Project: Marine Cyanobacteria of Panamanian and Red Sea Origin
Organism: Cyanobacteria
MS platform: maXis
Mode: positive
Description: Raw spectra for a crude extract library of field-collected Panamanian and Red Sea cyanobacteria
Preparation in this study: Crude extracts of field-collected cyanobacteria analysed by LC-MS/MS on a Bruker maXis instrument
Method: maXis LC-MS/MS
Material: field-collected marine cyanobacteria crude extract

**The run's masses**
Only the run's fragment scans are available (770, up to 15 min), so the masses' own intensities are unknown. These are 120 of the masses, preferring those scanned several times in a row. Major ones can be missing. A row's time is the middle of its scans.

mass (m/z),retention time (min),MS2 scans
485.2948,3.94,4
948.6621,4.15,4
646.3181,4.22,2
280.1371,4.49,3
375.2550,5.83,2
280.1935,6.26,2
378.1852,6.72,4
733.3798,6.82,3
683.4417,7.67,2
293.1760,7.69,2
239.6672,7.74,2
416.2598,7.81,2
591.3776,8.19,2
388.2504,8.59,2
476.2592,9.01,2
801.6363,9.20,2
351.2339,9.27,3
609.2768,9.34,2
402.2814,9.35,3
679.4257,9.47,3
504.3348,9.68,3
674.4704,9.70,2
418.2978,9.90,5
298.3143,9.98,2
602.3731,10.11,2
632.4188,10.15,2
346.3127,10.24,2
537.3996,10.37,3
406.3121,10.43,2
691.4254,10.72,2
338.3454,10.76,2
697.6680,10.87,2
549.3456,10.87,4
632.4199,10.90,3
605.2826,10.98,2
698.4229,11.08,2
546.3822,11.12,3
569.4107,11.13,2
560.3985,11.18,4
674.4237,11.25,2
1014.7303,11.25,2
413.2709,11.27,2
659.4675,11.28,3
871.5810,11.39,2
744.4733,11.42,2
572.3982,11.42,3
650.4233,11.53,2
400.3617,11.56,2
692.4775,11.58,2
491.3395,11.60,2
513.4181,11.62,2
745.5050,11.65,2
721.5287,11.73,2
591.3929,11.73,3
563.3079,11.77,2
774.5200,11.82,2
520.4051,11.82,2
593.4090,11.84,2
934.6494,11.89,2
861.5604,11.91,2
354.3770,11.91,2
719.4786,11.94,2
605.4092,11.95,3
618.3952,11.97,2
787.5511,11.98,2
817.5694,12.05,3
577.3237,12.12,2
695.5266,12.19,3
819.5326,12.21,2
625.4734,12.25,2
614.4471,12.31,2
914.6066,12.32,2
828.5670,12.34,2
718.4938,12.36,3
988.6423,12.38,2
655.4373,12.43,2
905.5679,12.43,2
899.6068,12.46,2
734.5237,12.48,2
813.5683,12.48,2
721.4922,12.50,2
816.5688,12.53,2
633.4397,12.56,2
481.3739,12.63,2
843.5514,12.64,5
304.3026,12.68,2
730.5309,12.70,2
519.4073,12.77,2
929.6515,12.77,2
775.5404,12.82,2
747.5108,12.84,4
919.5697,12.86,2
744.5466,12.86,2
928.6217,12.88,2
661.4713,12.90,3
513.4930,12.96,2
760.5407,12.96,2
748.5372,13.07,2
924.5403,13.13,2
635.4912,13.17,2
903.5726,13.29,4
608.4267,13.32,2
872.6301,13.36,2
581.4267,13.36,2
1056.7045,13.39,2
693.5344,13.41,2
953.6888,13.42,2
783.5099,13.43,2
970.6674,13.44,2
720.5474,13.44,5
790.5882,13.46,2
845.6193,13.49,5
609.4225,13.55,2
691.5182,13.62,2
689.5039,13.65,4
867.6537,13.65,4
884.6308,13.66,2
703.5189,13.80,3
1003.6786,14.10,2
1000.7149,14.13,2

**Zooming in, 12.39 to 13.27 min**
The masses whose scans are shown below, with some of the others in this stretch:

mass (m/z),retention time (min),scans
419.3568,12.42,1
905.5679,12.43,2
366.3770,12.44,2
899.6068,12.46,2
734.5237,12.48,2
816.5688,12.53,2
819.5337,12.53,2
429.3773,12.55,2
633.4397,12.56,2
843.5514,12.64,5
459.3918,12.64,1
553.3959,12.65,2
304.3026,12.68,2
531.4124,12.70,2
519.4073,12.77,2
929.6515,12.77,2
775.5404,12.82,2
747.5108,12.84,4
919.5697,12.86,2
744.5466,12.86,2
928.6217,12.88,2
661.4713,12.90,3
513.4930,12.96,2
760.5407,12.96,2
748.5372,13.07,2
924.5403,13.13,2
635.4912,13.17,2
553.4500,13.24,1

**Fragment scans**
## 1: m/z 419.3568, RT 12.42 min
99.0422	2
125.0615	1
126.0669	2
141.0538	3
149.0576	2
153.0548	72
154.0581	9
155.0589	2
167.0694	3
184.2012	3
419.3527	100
Likely formula C27H46O3 ([M+H]+, ion C27H47O3+). (p = 0.90).
Fragment ions: 419.3527 C27H47O3+ (precursor); 167.0694 C9H11O3+; 153.0548 C8H9O3+
Chance of each structure for C27H46O3 [M+H]+: CCCCCCCCCCCCCCCCCCCCC1=CC(=O)C=C(OC)C1=O (in silico), p=0.08; COc1c(O)cc(O)cc1CCC(C)CCCC(C)CCCC(C)CCC=C(C)C, p=0.04; none of these, p=0.88

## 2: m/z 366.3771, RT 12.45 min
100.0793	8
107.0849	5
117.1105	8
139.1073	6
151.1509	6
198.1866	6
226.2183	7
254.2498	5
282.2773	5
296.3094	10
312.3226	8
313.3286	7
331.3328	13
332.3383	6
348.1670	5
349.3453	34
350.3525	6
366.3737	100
Likely formula C24H47NO ([M+H]+, ion C24H48NO+). This scan alone may not settle the call. (p = 0.74).
Fragment ions: 366.3737 C24H48NO+ (precursor); 349.3453 C24H45O+ (NH3 lost); 331.3328 C24H43+ (H2O + NH3 lost); 312.3226 C20H42NO+ (C4H6 lost); 282.2773 C18H36NO+ (C6H12 lost); 254.2498 C16H32NO+; 226.2183 C14H28NO+; 198.1866 C12H24NO+; 107.0849 C8H11+

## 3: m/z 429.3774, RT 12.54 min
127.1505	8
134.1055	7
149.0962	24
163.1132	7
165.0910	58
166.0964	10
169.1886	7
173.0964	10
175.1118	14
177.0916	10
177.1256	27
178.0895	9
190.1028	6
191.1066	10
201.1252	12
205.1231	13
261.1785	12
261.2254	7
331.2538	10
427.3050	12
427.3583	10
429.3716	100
Ion formula C29H49O2+; adduct and structure open. This scan alone may not settle the call. (p = 0.95).
Fragment ions: 429.3716 C29H49O2+ (precursor); 205.1231 C13H17O2+; 201.1252 C14H17O+; 191.1066 C12H15O2+; 177.1256 C12H17O+; 177.0916 C11H13O2+; 175.1118 C12H15O+; 173.0964 C12H13O+; 165.0910 C10H13O2+; 163.1132 C11H15O+; 149.0962 C10H13O+
Chance of each structure for C29H48O2 [M+H]+: Cc1c(C)c2c(c(C)c1O)CCC(C)(C=CCC(C)CCCC(C)CCCC(C)C)O2, p=0.27; C=C(C)C(CCC(C)CCCC(C)C)CCC1(C)CCc2c(C)c(O)c(C)c(C)c2O1, p=0.04; CC(=CCC1=C(C)C(=O)C(C)=C(C)C1=O)CCCC(C)CCCC(C)CCCC(C)C, p=0.04; none of these, p=0.65

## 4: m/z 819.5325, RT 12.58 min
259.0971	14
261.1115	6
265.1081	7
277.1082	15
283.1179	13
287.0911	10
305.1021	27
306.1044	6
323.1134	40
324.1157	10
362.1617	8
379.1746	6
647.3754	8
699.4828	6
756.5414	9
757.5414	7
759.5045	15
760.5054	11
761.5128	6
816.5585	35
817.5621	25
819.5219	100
Likely formula C44H76O12 ([M+Na]+, ion C44H76NaO12+). (p = 0.78).
Fragment ions: 819.5219 C44H76NaO12+ (precursor); 647.3754 C34H56NaO10+; 277.1082 C15H17O5+; 265.1081 C14H17O5+

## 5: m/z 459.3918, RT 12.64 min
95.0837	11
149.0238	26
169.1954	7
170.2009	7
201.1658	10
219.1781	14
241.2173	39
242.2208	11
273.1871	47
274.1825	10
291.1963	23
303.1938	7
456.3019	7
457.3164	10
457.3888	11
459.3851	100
Best ion formula, uncertain: C27H55O3S+. This scan alone may not settle the call. (p = 0.62).
Fragment ions: 459.3851 C27H55O3S+ (precursor); 291.1963 C15H31O3S+; 273.1871 C15H29O2S+; 241.2173 C15H29O2+; 219.1781 C12H27OS+; 169.1954 C12H25+; 95.0837 C7H11+

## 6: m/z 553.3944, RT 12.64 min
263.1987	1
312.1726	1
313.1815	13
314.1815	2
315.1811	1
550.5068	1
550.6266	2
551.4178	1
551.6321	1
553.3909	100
Best ion formula, uncertain: C30H58NaO5S+. (p = 0.71).
Chance of each structure for C30H58O5S [M+Na]+: Didodecyl 3,3'-sulphinylbispropionate, CCCCCCCCCCCCOC(=O)CC[S+]([O-])CCC(=O)OCCCCCCCCCCCC, p=0.37; none of these, p=0.63

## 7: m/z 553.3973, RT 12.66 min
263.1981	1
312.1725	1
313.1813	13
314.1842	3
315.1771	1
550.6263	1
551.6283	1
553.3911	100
Likely formula C30H58O5S ([M+Na]+, ion C30H58NaO5S+). (p = 0.71).
Chance of each structure for C30H58O5S [M+Na]+: Didodecyl 3,3'-sulphinylbispropionate, CCCCCCCCCCCCOC(=O)CC[S+]([O-])CCC(=O)OCCCCCCCCCCCC, p=0.37; none of these, p=0.63

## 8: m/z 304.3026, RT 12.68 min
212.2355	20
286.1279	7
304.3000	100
Best ion formula, uncertain: C21H38N+. This scan alone may not settle the call. (p = 0.87).
Fragment ions: 304.3000 C21H38N+ (precursor); 212.2355 C14H30N+ (C7H8 lost)

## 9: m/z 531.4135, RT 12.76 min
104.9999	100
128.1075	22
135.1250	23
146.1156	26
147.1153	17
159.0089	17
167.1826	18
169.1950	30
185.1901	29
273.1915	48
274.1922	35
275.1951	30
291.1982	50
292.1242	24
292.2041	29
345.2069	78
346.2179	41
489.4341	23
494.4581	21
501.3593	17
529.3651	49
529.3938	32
Comes out with scan 7, and together they fit one molecule, C30H58O5S, as [M+Na]+ there and [M+H]+ here. The ion is then C30H59O5S+.
Fragment ions: 501.3593 C28H53O5S+ (C2H6 lost); 345.2069 C18H33O4S+; 273.1915 C15H29O2S+; 185.1901 C12H25O+; 169.1950 C12H25+; 147.1153 C11H15+; 104.9999 C3H5O2S+
Chance of each structure for C30H58O5S [M+H]+: Didodecyl 3,3'-sulphinylbispropionate, CCCCCCCCCCCCOC(=O)CC[S+]([O-])CCC(=O)OCCCCCCCCCCCC, p=0.13; CCCCCCCCCCCCOC(=O)CCSCCC(=O)OCCCCCCC(O)CCCCC, p=0.10; CCCCCCCCCCCCOC(=O)CCSCCC(=O)OCCCCCCCCCCCCO (in silico), p=0.09; none of these, p=0.68

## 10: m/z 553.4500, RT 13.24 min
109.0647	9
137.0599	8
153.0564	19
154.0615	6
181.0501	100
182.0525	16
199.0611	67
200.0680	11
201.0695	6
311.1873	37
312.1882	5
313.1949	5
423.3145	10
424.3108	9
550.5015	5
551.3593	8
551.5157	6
Likely formula C33H60O6 ([M+H]+, ion C33H61O6+). This scan alone may not settle the call. (p = 0.83).
Fragment ions: 423.3145 C25H43O5+; 311.1873 C17H27O5+; 199.0611 C9H11O5+; 181.0501 C9H9O4+; 153.0564 C8H9O3+; 137.0599 C8H9O2+; 109.0647 C7H9O+
Chance of each structure for C33H60O6 [M+H]+: tris(2-ethylhexyl) cyclohexane-1,2,4-tricarboxylate, CCCCC(CC)COC(=O)C1CCC(C(=O)OCC(CC)CCCC)C(C(=O)OCC(CC)CCCC)C1, p=0.15; tris(2-ethylhexyl) cyclohexane-1,2,3-tricarboxylate, CCCCC(CC)COC(=O)C1CCCC(C(=O)OCC(CC)CCCC)C1C(=O)OCC(CC)CCCC, p=0.11; trioctyl cyclohexane-1,3,5-tricarboxylate, CCCCCCCCOC(=O)C1CC(C(=O)OCCCCCCCC)CC(C(=O)OCCCCCCCC)C1, p=0.05; tris(2-ethylhexyl) cyclohexane-1,3,5-tricarboxylate, CCCCC(CC)COC(=O)C1CC(C(=O)OCC(CC)CCCC)CC(C(=O)OCC(CC)CCCC)C1, p=0.03; tris(6-methylheptyl) cyclohexane-1,3,5-tricarboxylate, CC(C)CCCCCOC(=O)C1CC(C(=O)OCCCCCC(C)C)CC(C(=O)OCCCCCC(C)C)C1, p=0.03; none of these, p=0.63

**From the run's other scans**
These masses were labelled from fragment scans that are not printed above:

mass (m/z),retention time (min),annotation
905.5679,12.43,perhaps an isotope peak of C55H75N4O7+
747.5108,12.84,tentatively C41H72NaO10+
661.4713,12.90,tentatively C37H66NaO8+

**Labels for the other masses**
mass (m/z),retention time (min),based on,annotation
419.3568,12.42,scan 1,probably C27H46O3 [M+H]+
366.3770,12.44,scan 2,probably C24H47NO [M+H]+
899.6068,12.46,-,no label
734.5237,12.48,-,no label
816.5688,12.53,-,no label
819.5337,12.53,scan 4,probably C44H76O12 [M+Na]+
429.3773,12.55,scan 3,probably C29H49O2+
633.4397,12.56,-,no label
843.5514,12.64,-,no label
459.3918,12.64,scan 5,tentatively C27H55O3S+
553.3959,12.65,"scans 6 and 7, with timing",probably [M+Na]+ of the molecule that gives 531.4124 (C30H58O5S)
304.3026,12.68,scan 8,tentatively C21H38N+
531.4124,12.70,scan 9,probably C30H58O5S [M+H]+
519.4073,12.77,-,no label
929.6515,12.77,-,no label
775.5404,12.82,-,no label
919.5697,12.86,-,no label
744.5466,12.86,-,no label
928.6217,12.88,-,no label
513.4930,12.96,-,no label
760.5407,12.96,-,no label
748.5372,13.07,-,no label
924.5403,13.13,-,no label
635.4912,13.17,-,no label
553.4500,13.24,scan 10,probably C33H60O6 [M+H]+

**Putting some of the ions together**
- At 12.70 min, 2 masses probably come from one molecule, C30H58O5S: 531.4124 [M+H]+ and 553.3959 [M+Na]+.